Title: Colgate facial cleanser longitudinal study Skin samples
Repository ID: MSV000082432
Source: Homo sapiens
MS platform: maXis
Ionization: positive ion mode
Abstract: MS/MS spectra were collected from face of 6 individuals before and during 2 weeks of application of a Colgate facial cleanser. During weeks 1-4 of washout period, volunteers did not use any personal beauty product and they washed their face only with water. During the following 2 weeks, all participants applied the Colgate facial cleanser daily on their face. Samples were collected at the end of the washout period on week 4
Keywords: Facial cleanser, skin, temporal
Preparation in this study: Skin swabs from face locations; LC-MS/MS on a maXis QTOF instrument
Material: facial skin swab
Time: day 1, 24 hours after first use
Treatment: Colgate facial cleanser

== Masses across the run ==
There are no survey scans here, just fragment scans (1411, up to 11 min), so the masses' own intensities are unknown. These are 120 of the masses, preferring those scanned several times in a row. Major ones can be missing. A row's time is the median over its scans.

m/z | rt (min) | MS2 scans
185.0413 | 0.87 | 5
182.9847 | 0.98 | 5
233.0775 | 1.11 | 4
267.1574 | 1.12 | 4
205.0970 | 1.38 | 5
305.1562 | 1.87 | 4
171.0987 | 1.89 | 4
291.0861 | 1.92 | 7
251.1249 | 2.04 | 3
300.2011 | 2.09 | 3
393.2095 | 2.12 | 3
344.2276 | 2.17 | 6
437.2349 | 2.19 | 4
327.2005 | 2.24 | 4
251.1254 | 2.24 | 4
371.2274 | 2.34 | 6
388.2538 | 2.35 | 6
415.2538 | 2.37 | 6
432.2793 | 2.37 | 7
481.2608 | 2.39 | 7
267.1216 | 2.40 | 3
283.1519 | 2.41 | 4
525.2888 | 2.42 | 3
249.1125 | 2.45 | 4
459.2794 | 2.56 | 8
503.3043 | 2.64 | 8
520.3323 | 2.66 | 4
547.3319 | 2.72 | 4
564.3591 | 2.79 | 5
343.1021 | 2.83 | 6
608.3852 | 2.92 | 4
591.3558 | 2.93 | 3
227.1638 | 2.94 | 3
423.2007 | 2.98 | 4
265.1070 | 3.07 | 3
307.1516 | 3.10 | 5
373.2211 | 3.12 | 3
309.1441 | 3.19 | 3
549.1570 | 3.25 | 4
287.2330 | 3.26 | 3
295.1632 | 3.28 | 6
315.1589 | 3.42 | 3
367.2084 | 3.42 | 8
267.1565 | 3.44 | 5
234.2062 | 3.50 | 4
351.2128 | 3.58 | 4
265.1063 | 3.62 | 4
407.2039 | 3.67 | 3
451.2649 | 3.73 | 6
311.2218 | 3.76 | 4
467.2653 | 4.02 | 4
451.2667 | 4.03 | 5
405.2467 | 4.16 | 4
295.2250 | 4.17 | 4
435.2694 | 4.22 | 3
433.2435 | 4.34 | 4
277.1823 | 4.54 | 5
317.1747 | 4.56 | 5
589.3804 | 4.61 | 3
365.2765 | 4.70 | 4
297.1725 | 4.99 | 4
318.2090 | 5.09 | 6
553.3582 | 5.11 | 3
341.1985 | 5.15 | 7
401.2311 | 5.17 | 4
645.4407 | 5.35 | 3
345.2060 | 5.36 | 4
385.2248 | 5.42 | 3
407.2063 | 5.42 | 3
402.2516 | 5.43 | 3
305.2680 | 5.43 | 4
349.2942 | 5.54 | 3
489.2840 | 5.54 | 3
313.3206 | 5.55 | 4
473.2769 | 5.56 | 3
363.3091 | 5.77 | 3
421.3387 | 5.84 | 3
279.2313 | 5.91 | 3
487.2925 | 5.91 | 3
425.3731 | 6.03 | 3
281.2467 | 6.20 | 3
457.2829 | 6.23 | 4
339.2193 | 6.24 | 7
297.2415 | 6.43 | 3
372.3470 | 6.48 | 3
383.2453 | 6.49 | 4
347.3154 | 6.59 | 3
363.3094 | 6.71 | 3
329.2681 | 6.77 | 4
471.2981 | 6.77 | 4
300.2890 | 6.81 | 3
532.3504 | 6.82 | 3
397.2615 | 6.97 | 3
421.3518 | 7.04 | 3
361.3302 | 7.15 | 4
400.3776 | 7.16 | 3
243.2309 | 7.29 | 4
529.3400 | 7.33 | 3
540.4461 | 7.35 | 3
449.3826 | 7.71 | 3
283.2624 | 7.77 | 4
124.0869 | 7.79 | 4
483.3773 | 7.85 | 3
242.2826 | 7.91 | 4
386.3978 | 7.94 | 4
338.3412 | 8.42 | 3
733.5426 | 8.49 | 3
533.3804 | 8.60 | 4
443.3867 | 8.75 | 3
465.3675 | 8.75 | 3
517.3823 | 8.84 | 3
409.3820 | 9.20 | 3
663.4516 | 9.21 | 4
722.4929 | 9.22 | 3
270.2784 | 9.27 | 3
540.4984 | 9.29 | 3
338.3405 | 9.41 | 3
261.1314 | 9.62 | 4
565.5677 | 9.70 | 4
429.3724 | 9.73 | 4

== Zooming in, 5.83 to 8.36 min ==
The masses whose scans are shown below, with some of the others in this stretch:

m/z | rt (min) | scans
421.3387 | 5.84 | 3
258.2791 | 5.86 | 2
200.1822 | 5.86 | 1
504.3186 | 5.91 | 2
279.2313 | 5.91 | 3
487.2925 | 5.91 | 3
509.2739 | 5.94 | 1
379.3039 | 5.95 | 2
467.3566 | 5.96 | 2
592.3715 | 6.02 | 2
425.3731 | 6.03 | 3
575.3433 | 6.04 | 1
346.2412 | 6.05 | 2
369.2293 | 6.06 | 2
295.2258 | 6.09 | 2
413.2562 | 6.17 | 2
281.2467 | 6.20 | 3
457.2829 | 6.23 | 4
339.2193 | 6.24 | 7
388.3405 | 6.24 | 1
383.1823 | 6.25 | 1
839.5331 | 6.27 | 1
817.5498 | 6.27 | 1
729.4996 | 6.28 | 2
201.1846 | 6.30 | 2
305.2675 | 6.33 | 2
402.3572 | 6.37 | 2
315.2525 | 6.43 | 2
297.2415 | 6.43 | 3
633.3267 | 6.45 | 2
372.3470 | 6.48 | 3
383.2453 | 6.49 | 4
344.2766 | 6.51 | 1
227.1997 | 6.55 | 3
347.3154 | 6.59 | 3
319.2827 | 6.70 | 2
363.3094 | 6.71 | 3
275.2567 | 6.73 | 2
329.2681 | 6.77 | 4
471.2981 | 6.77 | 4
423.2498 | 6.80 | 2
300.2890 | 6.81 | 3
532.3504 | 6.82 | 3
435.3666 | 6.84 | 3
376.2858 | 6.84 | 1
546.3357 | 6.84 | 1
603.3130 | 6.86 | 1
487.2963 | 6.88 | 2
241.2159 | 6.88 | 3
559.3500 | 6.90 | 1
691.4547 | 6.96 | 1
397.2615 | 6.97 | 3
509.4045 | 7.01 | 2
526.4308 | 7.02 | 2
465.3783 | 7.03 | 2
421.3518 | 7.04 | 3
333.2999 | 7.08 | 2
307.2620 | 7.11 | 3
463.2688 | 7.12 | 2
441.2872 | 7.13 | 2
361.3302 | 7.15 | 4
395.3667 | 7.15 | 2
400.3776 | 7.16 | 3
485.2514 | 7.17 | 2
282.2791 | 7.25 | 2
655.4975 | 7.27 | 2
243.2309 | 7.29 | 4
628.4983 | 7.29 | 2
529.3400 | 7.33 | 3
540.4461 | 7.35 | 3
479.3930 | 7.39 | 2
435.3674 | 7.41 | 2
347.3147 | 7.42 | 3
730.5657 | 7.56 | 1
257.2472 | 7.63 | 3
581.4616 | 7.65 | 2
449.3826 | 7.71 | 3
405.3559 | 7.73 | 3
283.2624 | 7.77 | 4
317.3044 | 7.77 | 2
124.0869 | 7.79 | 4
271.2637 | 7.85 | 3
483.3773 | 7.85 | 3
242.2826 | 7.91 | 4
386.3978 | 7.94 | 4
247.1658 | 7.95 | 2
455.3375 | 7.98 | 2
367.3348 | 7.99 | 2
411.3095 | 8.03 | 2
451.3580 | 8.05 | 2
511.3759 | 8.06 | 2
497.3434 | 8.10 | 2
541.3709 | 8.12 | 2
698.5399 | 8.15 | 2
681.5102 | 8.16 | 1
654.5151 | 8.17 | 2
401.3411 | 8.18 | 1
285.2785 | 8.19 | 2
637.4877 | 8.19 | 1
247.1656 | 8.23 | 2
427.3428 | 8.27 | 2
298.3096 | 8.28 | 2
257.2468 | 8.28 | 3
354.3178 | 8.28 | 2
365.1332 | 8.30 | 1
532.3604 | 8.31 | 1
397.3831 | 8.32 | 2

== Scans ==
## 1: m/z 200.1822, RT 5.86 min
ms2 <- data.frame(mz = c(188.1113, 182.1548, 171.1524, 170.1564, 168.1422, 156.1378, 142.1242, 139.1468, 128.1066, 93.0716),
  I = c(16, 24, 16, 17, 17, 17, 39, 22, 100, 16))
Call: Not annotated.

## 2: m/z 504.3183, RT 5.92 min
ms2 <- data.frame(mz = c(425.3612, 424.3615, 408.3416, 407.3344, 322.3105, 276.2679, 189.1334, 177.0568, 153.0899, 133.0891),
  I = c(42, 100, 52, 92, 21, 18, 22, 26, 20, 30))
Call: Ion formula probably C22H50NO9S+. This scan alone may not settle the call.

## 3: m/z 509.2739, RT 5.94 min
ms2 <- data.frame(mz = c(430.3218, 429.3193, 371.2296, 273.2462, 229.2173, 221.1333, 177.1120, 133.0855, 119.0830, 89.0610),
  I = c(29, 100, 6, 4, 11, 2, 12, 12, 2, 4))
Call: Tentatively C12-alkyl-5-ethoxy-sulfate, CCCCCCCCCCCCOCCOCCOCCOCCOCCOS(=O)(=O)O or a related isomer (C22H46O9S, [M+Na]+). Estimated probability 0.62.
Peaks: 133.0855 = C6H13O3+; 177.1120 = C8H17O4+; 229.2173 = C14H29O2+; 371.2296 = C16H35O9+; 429.3193 = C22H46NaO6+ loss of SO3

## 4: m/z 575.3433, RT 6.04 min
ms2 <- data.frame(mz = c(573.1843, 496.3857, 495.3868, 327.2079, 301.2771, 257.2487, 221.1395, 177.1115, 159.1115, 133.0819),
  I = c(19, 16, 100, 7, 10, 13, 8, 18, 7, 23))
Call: Tentatively CCCCCCCCCCCCOCCOCCOCCOCCOCCOCCOCCOS(=O)(=O)O or a related isomer (C26H54O11S, [M+H]+). This scan alone may not settle the call. Estimated probability 0.66.
Peaks: 177.1115 = C8H17O4+; 221.1395 = C10H21O5+; 257.2487 = C16H33O2+; 495.3868 = C26H55O8+ loss of SO3

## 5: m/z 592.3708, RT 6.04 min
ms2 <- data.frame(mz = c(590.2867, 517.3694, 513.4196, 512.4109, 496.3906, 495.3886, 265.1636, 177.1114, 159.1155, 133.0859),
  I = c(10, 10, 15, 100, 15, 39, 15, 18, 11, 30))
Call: Appears at about the same time as scan 4, and the two masses fit one molecule, C26H54O11S, as [M+H]+ there and [M+NH4]+ here. So this ion is probably C26H58NO11S+.

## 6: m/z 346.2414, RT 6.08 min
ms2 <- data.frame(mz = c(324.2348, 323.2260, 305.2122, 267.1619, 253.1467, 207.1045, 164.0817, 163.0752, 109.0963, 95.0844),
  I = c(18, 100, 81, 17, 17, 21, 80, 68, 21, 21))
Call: Ion formula probably C18H36NO3S+. This scan alone may not settle the call.

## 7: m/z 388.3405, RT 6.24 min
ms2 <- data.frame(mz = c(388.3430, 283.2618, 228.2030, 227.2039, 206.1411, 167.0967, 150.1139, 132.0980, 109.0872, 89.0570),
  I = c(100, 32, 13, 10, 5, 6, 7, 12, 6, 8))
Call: Ion formula C22H46NO4+; adduct and structure open. This scan alone may not settle the call.

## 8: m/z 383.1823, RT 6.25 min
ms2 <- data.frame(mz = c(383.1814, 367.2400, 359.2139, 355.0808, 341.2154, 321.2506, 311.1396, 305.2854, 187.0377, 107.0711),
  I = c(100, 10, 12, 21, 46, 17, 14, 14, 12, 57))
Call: C21H28NaO5+; most likely C21H28O5 as [M+Na]+. No structure assigned.

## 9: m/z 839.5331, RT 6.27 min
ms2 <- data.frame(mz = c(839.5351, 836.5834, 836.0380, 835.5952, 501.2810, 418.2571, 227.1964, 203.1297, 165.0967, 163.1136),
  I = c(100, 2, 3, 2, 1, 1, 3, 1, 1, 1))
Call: Ion formula probably C40H80NaO16+. Another ion of the same compound would help confirm this.

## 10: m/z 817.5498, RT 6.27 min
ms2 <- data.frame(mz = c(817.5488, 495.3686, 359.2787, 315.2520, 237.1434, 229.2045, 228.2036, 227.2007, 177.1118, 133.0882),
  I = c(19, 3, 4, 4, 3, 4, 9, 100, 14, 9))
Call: Tentatively CCCCCCCCCCCC(=O)OCCOCCOCCOCCOCCOCCOCCOCCOCCOCCOCCOCCOCCOCCO or a related isomer (C40H80O16, [M+H]+). This scan alone may not settle the call. Estimated probability 0.60.
Peaks: 177.1118 = C8H17O4+; 227.2007 = C14H27O2+; 315.2520 = C18H35O4+; 359.2787 = C20H39O5+; 817.5488 = C40H81O16+ precursor

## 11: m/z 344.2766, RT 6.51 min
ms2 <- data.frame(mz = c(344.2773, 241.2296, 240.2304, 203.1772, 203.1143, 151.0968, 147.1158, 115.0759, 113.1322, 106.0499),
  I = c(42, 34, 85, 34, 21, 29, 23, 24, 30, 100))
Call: Ion formula C19H38NO4+; adduct and structure open. Estimated probability 0.96. Class: Carboxylic acids and derivatives. This scan alone may not settle the call.
Peaks: 106.0499 = C3H8NO3+; 113.1322 = C8H17+; 115.0759 = C6H11O2+; 147.1158 = C11H15+; 151.0968 = C6H15O4+; 240.2304 = C15H30NO+; 344.2773 = C19H38NO4+ precursor

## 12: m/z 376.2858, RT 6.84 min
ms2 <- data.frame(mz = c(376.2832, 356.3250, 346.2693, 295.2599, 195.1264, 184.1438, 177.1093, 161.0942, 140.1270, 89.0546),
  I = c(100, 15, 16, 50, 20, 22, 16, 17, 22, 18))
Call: Ion formula probably C23H38NO3+. This scan alone may not settle the call. Some main peaks are unassigned, so the spectrum may be mixed.

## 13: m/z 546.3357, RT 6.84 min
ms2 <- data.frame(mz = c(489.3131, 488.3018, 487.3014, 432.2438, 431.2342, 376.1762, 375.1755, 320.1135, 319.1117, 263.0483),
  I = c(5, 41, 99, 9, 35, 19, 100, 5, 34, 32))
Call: Formula candidates: C30H48N3O4S+, score 0.10.

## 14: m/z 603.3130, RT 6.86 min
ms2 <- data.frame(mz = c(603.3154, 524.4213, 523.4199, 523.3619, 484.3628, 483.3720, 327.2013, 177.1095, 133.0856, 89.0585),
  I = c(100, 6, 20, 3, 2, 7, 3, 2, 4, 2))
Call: Ion formula probably C29H43N6O8+. The call may need more than this one scan.

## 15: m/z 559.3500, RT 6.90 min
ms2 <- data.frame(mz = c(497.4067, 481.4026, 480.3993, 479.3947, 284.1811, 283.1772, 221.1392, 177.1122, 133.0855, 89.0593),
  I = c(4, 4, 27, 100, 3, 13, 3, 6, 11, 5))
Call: Tentatively CCCCCCCCCCCCCCOCCOCCOCCOCCOCCOCCOS(=O)(=O)O or a related isomer (C26H54O10S, [M+H]+). Estimated probability 0.52.
Peaks: 89.0593 = C4H9O2+; 133.0855 = C6H13O3+; 177.1122 = C8H17O4+; 479.3947 = C26H55O7+ loss of SO3

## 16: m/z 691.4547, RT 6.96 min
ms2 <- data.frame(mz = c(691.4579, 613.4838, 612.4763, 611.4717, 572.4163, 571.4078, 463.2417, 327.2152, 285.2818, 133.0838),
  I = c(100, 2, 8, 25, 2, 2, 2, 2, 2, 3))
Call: C34H68NaO12+; most likely C34H68O12 as [M+Na]+. No structure assigned. Another ion of the same compound would help confirm this. Estimated probability 0.81.
Peaks: 571.4078 = C28H59O11+; 611.4717 = C32H67O10+ loss of C2HNaO2

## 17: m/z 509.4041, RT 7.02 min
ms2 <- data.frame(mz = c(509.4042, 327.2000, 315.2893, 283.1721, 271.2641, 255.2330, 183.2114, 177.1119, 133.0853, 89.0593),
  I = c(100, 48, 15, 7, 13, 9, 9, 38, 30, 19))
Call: C27H57O8+; most likely C27H56O8 as [M+H]+. No structure assigned. This scan alone may not settle the call. Estimated probability 0.84.
Ranked candidates for C27H56O8 [M+H]+: CCCCCCCCCCCCCOCCOCCOCCOCCOCCOCCOCCO: 0.22; CC(C)CCCCCCCCCCOCCOCCOCCOCCOCCOCCOCCO: 0.09; none of these: 0.69
Peaks: 183.2114 = C13H27+; 255.2330 = C16H31O2+; 271.2641 = C17H35O2+; 315.2893 = C19H39O3+; 327.2000 = C14H31O8+; 509.4042 = C27H57O8+ precursor

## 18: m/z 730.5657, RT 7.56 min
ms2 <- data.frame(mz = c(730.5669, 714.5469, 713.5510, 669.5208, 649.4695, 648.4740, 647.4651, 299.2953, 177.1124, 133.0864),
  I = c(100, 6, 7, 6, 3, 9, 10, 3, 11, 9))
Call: Ion formula probably C37H80NO12+.

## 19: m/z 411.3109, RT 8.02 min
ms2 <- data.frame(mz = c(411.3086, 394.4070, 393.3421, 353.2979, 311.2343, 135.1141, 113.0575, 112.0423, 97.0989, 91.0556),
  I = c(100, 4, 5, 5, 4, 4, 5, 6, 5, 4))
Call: Ion formula probably C24H43O5+. This scan alone may not settle the call.

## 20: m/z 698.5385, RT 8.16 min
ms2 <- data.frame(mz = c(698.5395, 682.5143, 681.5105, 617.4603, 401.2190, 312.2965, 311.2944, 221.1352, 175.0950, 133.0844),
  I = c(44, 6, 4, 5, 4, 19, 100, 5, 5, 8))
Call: Tentatively CCCCCCCCCCCCCCCCCC(=O)OCCOCCOCCOCCOCCOCCOCCOCCOCCO or a related isomer (C36H72O11, [M+NH4]+). Estimated probability 0.66. Class: Fatty Acyls.
Peaks: 133.0844 = C6H13O3+; 175.0950 = C8H15O4+; 311.2944 = C20H39O2+; 617.4603 = C34H65O9+; 681.5105 = C36H73O11+ loss of NH3; 682.5143 = C35H72NO11+ loss of CH4; 698.5395 = C36H76NO11+ precursor

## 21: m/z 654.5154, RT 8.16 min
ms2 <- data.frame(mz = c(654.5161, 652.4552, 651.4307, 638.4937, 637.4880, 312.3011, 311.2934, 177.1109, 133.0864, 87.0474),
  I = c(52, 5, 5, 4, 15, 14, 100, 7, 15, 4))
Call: Tentatively CCCCCCCCCCCCCCCCCC(=O)OCCOCCOCCOCCOCCOCCOCCOCCO or a related isomer (C34H68O10, [M+NH4]+). Estimated probability 0.52.
Peaks: 311.2934 = C20H39O2+; 637.4880 = C34H69O10+ loss of NH3; 654.5161 = C34H72NO10+ precursor

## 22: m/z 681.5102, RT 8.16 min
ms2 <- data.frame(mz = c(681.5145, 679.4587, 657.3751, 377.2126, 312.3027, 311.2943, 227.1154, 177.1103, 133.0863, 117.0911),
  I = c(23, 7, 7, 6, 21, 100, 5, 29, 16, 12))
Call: Elutes with scan 20, and together they fit one molecule, C36H72O11, as [M+NH4]+ there and [M+H]+ here. The ion is then C36H73O11+.
Ranked candidates for C36H72O11 [M+H]+: CCCCCCCCCCCCCCCCCC(=O)OCCOCCOCCOCCOCCOCCOCCOCCOCCO: 0.21; none of these: 0.79
Peaks: 117.0911 = C6H13O2+; 133.0863 = C6H13O3+; 311.2943 = C20H39O2+; 681.5145 = C36H73O11+ precursor

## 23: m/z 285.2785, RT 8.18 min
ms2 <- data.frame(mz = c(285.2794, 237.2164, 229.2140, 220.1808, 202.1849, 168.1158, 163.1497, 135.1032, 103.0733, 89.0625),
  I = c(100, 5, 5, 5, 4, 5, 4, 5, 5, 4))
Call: C18H37O2+; most likely C18H36O2 as [M+H]+. No structure assigned.

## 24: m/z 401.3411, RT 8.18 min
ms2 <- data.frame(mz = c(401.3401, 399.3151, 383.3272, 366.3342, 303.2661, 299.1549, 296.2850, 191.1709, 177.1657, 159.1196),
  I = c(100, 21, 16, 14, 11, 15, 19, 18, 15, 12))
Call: Ion formula probably C27H45O2+.

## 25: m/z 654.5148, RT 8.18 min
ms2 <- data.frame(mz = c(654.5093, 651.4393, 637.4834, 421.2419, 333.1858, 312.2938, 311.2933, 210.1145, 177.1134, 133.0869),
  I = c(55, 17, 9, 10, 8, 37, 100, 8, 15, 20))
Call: C34H72NO10+; most likely C34H68O10 as [M+NH4]+. No structure assigned. Estimated probability 0.75.
Ranked candidates for C34H68O10 [M+NH4]+: CCCCCCCCCCCCCCCCCC(=O)OCCOCCOCCOCCOCCOCCOCCOCCO: 0.44; CC(C)CCCCCCCCCCCCCCC(=O)OCCOCCOCCOCCOCCOCCOCCOCCO: 0.06; none of these: 0.50
Peaks: 311.2933 = C20H39O2+; 637.4834 = C34H69O10+ loss of NH3; 654.5093 = C34H72NO10+ precursor

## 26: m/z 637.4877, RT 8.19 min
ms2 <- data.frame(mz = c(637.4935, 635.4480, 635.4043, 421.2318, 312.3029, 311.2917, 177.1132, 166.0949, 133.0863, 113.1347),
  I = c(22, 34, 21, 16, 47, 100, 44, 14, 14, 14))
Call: Comes out with scan 21, and together they fit one molecule, C34H68O10, as [M+NH4]+ there and [M+H]+ here. The ion is then C34H69O10+.
Ranked candidates for C34H68O10 [M+H]+: CCCCCCCCCCCCCCCCCC(=O)OCCOCCOCCOCCOCCOCCOCCOCCO: 0.37; none of these: 0.63
Peaks: 311.2917 = C20H39O2+; 637.4935 = C34H69O10+ precursor

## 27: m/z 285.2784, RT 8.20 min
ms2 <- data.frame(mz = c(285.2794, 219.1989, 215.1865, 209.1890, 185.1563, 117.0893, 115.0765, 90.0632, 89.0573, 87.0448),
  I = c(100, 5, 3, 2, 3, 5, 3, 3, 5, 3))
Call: Ion formula probably C18H37O2+.

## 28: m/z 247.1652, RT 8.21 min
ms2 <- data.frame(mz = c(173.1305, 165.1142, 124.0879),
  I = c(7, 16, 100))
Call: Ion formula probably C12H19N6+. This scan alone may not settle the call. Estimated probability 0.85.
Peaks: 124.0879 = C6H10N3+; 165.1142 = C8H13N4+ loss of C4H6N2

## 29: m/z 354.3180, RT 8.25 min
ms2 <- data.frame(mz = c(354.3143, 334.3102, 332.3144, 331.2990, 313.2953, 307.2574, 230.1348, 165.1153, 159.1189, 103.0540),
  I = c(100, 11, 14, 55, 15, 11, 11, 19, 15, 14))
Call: Neutral losses: HF to 334.3102. Fragments with one fitting formula: 103.0540 C8H7+.

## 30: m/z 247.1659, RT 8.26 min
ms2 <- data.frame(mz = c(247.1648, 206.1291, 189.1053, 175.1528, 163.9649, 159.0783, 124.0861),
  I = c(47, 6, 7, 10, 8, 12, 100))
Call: Ion formula C12H19N6+; adduct and structure open. This scan alone may not settle the call. Estimated probability 0.97.
Peaks: 124.0861 = C6H10N3+; 247.1648 = C12H19N6+ precursor

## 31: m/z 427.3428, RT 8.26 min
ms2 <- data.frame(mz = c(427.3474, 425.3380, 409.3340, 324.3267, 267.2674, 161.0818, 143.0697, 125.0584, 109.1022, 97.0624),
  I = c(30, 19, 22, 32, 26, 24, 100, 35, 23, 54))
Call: Ion formula probably C25H47O5+. This scan alone may not settle the call. Estimated probability 0.81.
Peaks: 109.1022 = C8H13+; 125.0584 = C7H9O2+; 143.0697 = C7H11O3+; 161.0818 = C7H13O4+; 267.2674 = C18H35O+; 409.3340 = C25H45O4+ loss of H2O

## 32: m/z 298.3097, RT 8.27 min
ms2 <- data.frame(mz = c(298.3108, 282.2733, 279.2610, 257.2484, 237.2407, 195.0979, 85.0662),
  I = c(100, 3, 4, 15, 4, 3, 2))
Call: Ion formula probably C19H40NO+.

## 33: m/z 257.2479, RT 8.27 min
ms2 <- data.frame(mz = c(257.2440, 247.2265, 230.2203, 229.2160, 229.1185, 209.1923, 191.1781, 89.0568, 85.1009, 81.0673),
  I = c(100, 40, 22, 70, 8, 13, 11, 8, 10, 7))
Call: Neutral losses: C2H4 to 229.2160. Fragments with one fitting formula: 85.1009 C6H13+.

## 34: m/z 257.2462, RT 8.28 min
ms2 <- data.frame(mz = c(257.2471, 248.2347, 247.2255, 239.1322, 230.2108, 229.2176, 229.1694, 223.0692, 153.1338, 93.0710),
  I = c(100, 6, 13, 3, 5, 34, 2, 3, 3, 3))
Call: Tentatively Ethyl myristate, CCCCCCCCCCCCCC(=O)OCC or a related isomer (C16H32O2, [M+H]+). This scan alone may not settle the call. Estimated probability 0.61.
Peaks: 93.0710 = C7H9+; 229.2176 = C14H29O2+ loss of C2H4; 257.2471 = C16H33O2+ precursor

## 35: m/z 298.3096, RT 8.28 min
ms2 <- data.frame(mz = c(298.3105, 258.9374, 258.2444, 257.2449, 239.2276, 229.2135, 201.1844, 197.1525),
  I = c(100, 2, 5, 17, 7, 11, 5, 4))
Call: Ion formula probably C19H40NO+.

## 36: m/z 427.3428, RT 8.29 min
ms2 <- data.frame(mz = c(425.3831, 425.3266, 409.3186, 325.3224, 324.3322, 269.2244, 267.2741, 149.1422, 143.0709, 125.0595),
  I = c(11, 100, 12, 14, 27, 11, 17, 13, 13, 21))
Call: Ion formula probably C25H47O5+. This scan alone may not settle the call.

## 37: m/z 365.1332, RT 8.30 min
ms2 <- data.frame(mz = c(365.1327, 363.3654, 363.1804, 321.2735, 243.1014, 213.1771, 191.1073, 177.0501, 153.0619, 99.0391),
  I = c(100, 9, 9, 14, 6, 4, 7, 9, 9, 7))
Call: Ion formula probably C20H22NaO5+. This scan alone may not settle the call.

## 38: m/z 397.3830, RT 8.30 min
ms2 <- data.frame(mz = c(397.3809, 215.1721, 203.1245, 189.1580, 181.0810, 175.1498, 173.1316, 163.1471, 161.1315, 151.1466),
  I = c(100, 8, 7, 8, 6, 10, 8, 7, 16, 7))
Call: Ion formula probably C29H49+. This scan alone may not settle the call.

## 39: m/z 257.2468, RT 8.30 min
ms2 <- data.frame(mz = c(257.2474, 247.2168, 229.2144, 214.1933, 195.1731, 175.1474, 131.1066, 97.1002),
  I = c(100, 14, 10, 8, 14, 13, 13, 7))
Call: Ion formula probably C16H33O2+. Estimated probability 0.75.
Ranked candidates for C16H32O2 [M+H]+: nonyl heptanoate, CCCCCCCCCOC(=O)CCCCCC: 0.20; 7-methyloctyl heptanoate, CCCCCCC(=O)OCCCCCCC(C)C: 0.09; nonyl 5-methylhexanoate, CCCCCCCCCOC(=O)CCCC(C)C: 0.06; Ethyl myristate, CCCCCCCCCCCCCC(=O)OCC: 0.06; none of these: 0.59
Peaks: 97.1002 = C7H13+; 131.1066 = C7H15O2+; 195.1731 = C13H23O+; 229.2144 = C14H29O2+ loss of C2H4; 257.2474 = C16H33O2+ precursor

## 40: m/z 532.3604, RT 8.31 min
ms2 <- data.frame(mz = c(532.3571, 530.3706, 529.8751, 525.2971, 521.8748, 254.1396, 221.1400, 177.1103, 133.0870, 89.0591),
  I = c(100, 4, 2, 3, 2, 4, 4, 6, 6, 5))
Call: Fragments with one fitting formula: 89.0591 C4H9O2+. Commonly read as 89.0591 (polyethylene glycol unit), though other structures fit.

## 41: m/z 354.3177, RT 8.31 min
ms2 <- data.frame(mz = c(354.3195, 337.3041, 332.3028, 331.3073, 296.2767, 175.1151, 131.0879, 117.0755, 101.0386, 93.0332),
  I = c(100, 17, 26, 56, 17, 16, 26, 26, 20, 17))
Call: Fragments with one fitting formula: 101.0386 C8H5+.

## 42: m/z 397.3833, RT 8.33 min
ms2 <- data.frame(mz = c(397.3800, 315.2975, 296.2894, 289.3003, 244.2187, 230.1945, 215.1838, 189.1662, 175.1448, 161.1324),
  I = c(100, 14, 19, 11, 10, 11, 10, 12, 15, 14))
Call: Ion formula probably C29H49+. This scan alone may not settle the call.

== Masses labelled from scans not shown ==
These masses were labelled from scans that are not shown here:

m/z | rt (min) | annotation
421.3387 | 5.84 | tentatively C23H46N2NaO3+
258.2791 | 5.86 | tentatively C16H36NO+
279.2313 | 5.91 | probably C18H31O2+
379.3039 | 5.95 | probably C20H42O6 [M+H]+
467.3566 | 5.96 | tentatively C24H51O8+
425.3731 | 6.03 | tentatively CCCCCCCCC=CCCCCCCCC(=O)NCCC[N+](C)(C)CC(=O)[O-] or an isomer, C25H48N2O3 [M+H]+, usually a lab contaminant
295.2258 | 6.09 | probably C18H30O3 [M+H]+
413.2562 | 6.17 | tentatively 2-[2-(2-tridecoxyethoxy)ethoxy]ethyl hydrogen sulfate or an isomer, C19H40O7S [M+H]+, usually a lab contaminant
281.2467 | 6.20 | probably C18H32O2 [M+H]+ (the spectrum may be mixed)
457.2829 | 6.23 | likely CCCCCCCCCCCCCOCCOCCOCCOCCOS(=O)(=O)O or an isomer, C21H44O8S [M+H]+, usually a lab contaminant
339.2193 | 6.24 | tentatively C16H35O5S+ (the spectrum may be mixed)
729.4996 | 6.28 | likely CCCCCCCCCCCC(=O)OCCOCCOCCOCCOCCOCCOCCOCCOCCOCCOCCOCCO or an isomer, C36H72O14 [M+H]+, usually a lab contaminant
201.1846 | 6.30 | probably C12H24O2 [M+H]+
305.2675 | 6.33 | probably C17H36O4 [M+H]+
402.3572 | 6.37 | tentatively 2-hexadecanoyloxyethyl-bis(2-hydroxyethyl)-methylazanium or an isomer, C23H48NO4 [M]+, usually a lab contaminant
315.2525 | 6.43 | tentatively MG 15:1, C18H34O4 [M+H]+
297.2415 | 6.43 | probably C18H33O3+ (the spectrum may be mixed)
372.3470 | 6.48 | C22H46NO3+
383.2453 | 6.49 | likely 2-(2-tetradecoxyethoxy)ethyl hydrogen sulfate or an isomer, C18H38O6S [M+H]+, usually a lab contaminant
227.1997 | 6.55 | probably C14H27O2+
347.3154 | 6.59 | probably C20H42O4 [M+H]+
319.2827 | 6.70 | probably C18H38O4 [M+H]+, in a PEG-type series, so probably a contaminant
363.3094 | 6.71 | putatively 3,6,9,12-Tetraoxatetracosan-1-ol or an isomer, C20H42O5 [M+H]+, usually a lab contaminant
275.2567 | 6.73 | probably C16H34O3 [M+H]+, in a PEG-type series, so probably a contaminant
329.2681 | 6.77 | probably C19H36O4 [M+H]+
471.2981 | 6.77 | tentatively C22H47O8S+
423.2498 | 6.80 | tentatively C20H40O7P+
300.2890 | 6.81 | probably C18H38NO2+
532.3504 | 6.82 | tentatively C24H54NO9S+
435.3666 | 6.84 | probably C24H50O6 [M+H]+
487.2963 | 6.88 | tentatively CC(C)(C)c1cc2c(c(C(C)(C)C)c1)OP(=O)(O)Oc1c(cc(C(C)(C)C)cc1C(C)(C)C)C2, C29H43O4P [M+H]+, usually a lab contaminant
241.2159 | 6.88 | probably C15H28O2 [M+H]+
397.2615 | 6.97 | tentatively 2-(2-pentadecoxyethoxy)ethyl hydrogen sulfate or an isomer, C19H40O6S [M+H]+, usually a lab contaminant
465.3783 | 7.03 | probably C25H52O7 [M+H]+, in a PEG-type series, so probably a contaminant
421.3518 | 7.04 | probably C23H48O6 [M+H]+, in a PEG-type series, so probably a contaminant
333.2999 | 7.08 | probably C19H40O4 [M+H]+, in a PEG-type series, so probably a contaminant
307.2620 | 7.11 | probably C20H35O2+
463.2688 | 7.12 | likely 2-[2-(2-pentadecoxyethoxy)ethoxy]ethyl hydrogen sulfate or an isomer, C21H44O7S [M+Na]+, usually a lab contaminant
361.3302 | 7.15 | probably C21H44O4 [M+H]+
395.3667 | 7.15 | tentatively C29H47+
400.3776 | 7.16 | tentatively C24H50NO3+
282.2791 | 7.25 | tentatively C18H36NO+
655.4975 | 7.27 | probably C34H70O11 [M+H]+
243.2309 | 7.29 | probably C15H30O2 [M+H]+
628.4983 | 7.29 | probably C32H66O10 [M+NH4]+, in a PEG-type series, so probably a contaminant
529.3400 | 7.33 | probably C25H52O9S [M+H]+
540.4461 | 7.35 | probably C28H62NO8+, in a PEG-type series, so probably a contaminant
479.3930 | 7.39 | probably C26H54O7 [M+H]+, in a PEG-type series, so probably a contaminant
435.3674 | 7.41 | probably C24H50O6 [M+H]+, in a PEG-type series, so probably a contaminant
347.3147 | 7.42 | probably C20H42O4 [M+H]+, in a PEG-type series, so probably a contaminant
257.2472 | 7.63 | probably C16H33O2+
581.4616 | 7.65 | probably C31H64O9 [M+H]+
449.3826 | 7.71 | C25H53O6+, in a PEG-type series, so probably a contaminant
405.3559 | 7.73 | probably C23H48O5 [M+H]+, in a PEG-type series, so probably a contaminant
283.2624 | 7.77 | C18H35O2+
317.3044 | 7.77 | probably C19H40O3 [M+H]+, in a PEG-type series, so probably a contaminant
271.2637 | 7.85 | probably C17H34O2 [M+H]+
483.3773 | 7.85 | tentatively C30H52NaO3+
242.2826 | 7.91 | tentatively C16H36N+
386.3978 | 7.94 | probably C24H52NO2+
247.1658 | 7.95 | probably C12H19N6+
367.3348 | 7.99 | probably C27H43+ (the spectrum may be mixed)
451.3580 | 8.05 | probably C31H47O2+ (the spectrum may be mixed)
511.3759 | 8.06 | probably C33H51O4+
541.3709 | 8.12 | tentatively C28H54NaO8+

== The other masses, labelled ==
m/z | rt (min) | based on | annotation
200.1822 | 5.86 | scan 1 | no label
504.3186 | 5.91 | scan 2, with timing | probably [M+NH4]+ of the molecule that gives 509.2739 (tentatively C12-alkyl-5-ethoxy-sulfate or an isomer), usually a lab contaminant
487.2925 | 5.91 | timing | probably [M+H]+ of the molecule that gives 509.2739 (tentatively C12-alkyl-5-ethoxy-sulfate or an isomer), usually a lab contaminant
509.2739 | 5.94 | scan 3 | tentatively C12-alkyl-5-ethoxy-sulfate or an isomer, C22H46O9S [M+Na]+, usually a lab contaminant
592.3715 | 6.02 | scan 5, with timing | probably [M+NH4]+ of the molecule that gives 575.3433 (tentatively CCCCCCCCCCCCOCCOCCOCCOCCOCCOCCOCCOS(=O)(=O)O or an isomer), usually a lab contaminant
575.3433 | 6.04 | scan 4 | tentatively CCCCCCCCCCCCOCCOCCOCCOCCOCCOCCOCCOS(=O)(=O)O or an isomer, C26H54O11S [M+H]+, usually a lab contaminant
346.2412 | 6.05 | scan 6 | tentatively C18H36NO3S+
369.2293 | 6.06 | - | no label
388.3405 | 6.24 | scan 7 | probably C22H46NO4+
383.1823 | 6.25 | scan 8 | probably C21H28O5 [M+Na]+
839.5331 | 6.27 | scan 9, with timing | probably [M+Na]+ of the molecule that gives 817.5498 (C40H80O16), usually a lab contaminant
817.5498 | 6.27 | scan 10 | tentatively CCCCCCCCCCCC(=O)OCCOCCOCCOCCOCCOCCOCCOCCOCCOCCOCCOCCOCCOCCO or an isomer, C40H80O16 [M+H]+, usually a lab contaminant
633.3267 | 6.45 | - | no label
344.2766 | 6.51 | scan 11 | probably C19H38NO4+
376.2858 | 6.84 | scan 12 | tentatively C23H38NO3+ (the spectrum may be mixed)
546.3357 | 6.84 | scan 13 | no label
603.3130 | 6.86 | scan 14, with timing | tentatively C29H43N6O8+, though it may just be [M+2Na-H]+ of the molecule that gives 559.3500 (tentatively CCCCCCCCCCCCCCOCCOCCOCCOCCOCCOCCOS(=O)(=O)O or an isomer), usually a lab contaminant
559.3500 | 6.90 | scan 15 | tentatively CCCCCCCCCCCCCCOCCOCCOCCOCCOCCOCCOS(=O)(=O)O or an isomer, C26H54O10S [M+H]+, usually a lab contaminant
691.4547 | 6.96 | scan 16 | probably C34H68O12 [M+Na]+
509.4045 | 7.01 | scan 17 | probably C27H56O8 [M+H]+, in a PEG-type series, so probably a contaminant
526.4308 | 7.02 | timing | probably [M+NH4]+ of the molecule that gives 509.4045 (C27H56O8), in a PEG-type series, so probably a contaminant
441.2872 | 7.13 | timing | probably [M+H]+ of the molecule that gives 463.2688 (C21H44O7S), usually a lab contaminant
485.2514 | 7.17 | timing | probably [M+2Na-H]+ of the molecule that gives 463.2688 (C21H44O7S), usually a lab contaminant
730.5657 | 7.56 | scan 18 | tentatively C37H80NO12+
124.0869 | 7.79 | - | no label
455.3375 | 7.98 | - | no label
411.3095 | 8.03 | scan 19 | tentatively C24H43O5+
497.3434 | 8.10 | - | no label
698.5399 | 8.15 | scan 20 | tentatively CCCCCCCCCCCCCCCCCC(=O)OCCOCCOCCOCCOCCOCCOCCOCCOCCO or an isomer, C36H72O11 [M+NH4]+, usually a lab contaminant
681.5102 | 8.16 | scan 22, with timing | probably [M+H]+ of the molecule that gives 698.5399 (C36H72O11), usually a lab contaminant
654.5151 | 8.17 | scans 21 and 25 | tentatively CCCCCCCCCCCCCCCCCC(=O)OCCOCCOCCOCCOCCOCCOCCOCCO or an isomer, C34H68O10 [M+NH4]+, usually a lab contaminant
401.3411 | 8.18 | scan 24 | tentatively C27H45O2+
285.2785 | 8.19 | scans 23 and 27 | probably C18H36O2 [M+H]+
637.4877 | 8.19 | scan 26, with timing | probably [M+H]+ of the molecule that gives 654.5151 (C34H68O10), usually a lab contaminant
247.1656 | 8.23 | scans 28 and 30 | tentatively C12H19N6+
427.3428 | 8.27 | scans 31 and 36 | tentatively C25H47O5+
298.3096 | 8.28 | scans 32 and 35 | tentatively C19H40NO+
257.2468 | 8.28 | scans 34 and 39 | tentatively Ethyl myristate or an isomer, C16H32O2 [M+H]+
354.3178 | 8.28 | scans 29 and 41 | no label
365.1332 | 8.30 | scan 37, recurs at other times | tentatively C20H22NaO5+ (perhaps background, or a peak's tail)
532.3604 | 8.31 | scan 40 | no label
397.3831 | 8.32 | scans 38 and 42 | tentatively C29H49+

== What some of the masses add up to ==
- At 5.94 min, 3 masses probably come from one molecule, tentatively C12-alkyl-5-ethoxy-sulfate or an isomer (C22H46O9S), usually a lab contaminant: 509.2739 [M+Na]+, 487.2925 [M+H]+ and 504.3186 [M+NH4]+.
- At 6.04 min, 2 masses probably come from one molecule, tentatively CCCCCCCCCCCCOCCOCCOCCOCCOCCOCCOCCOS(=O)(=O)O or an isomer (C26H54O11S), usually a lab contaminant: 575.3433 [M+H]+ and 592.3715 [M+NH4]+.
- At 6.27 min, 2 masses probably come from one molecule, tentatively CCCCCCCCCCCC(=O)OCCOCCOCCOCCOCCOCCOCCOCCOCCOCCOCCOCCOCCOCCO or an isomer (C40H80O16), usually a lab contaminant: 817.5498 [M+H]+ and 839.5331 [M+Na]+.
- At 7.01 min, 2 masses probably come from one molecule, C27H56O8, in a PEG-type series, so probably a contaminant: 509.4045 [M+H]+ and 526.4308 [M+NH4]+.
- At 7.12 min, 3 masses probably come from one molecule, likely 2-[2-(2-pentadecoxyethoxy)ethoxy]ethyl hydrogen sulfate or an isomer (C21H44O7S), usually a lab contaminant: 463.2688 [M+Na]+, 441.2872 [M+H]+ and 485.2514 [M+2Na-H]+.
- At 8.15 min, 2 masses probably come from one molecule, tentatively CCCCCCCCCCCCCCCCCC(=O)OCCOCCOCCOCCOCCOCCOCCOCCOCCO or an isomer (C36H72O11), usually a lab contaminant: 698.5399 [M+NH4]+ and 681.5102 [M+H]+.
- At 8.17 min, 2 masses probably come from one molecule, tentatively CCCCCCCCCCCCCCCCCC(=O)OCCOCCOCCOCCOCCOCCOCCOCCO or an isomer (C34H68O10), usually a lab contaminant: 654.5151 [M+NH4]+ and 637.4877 [M+H]+.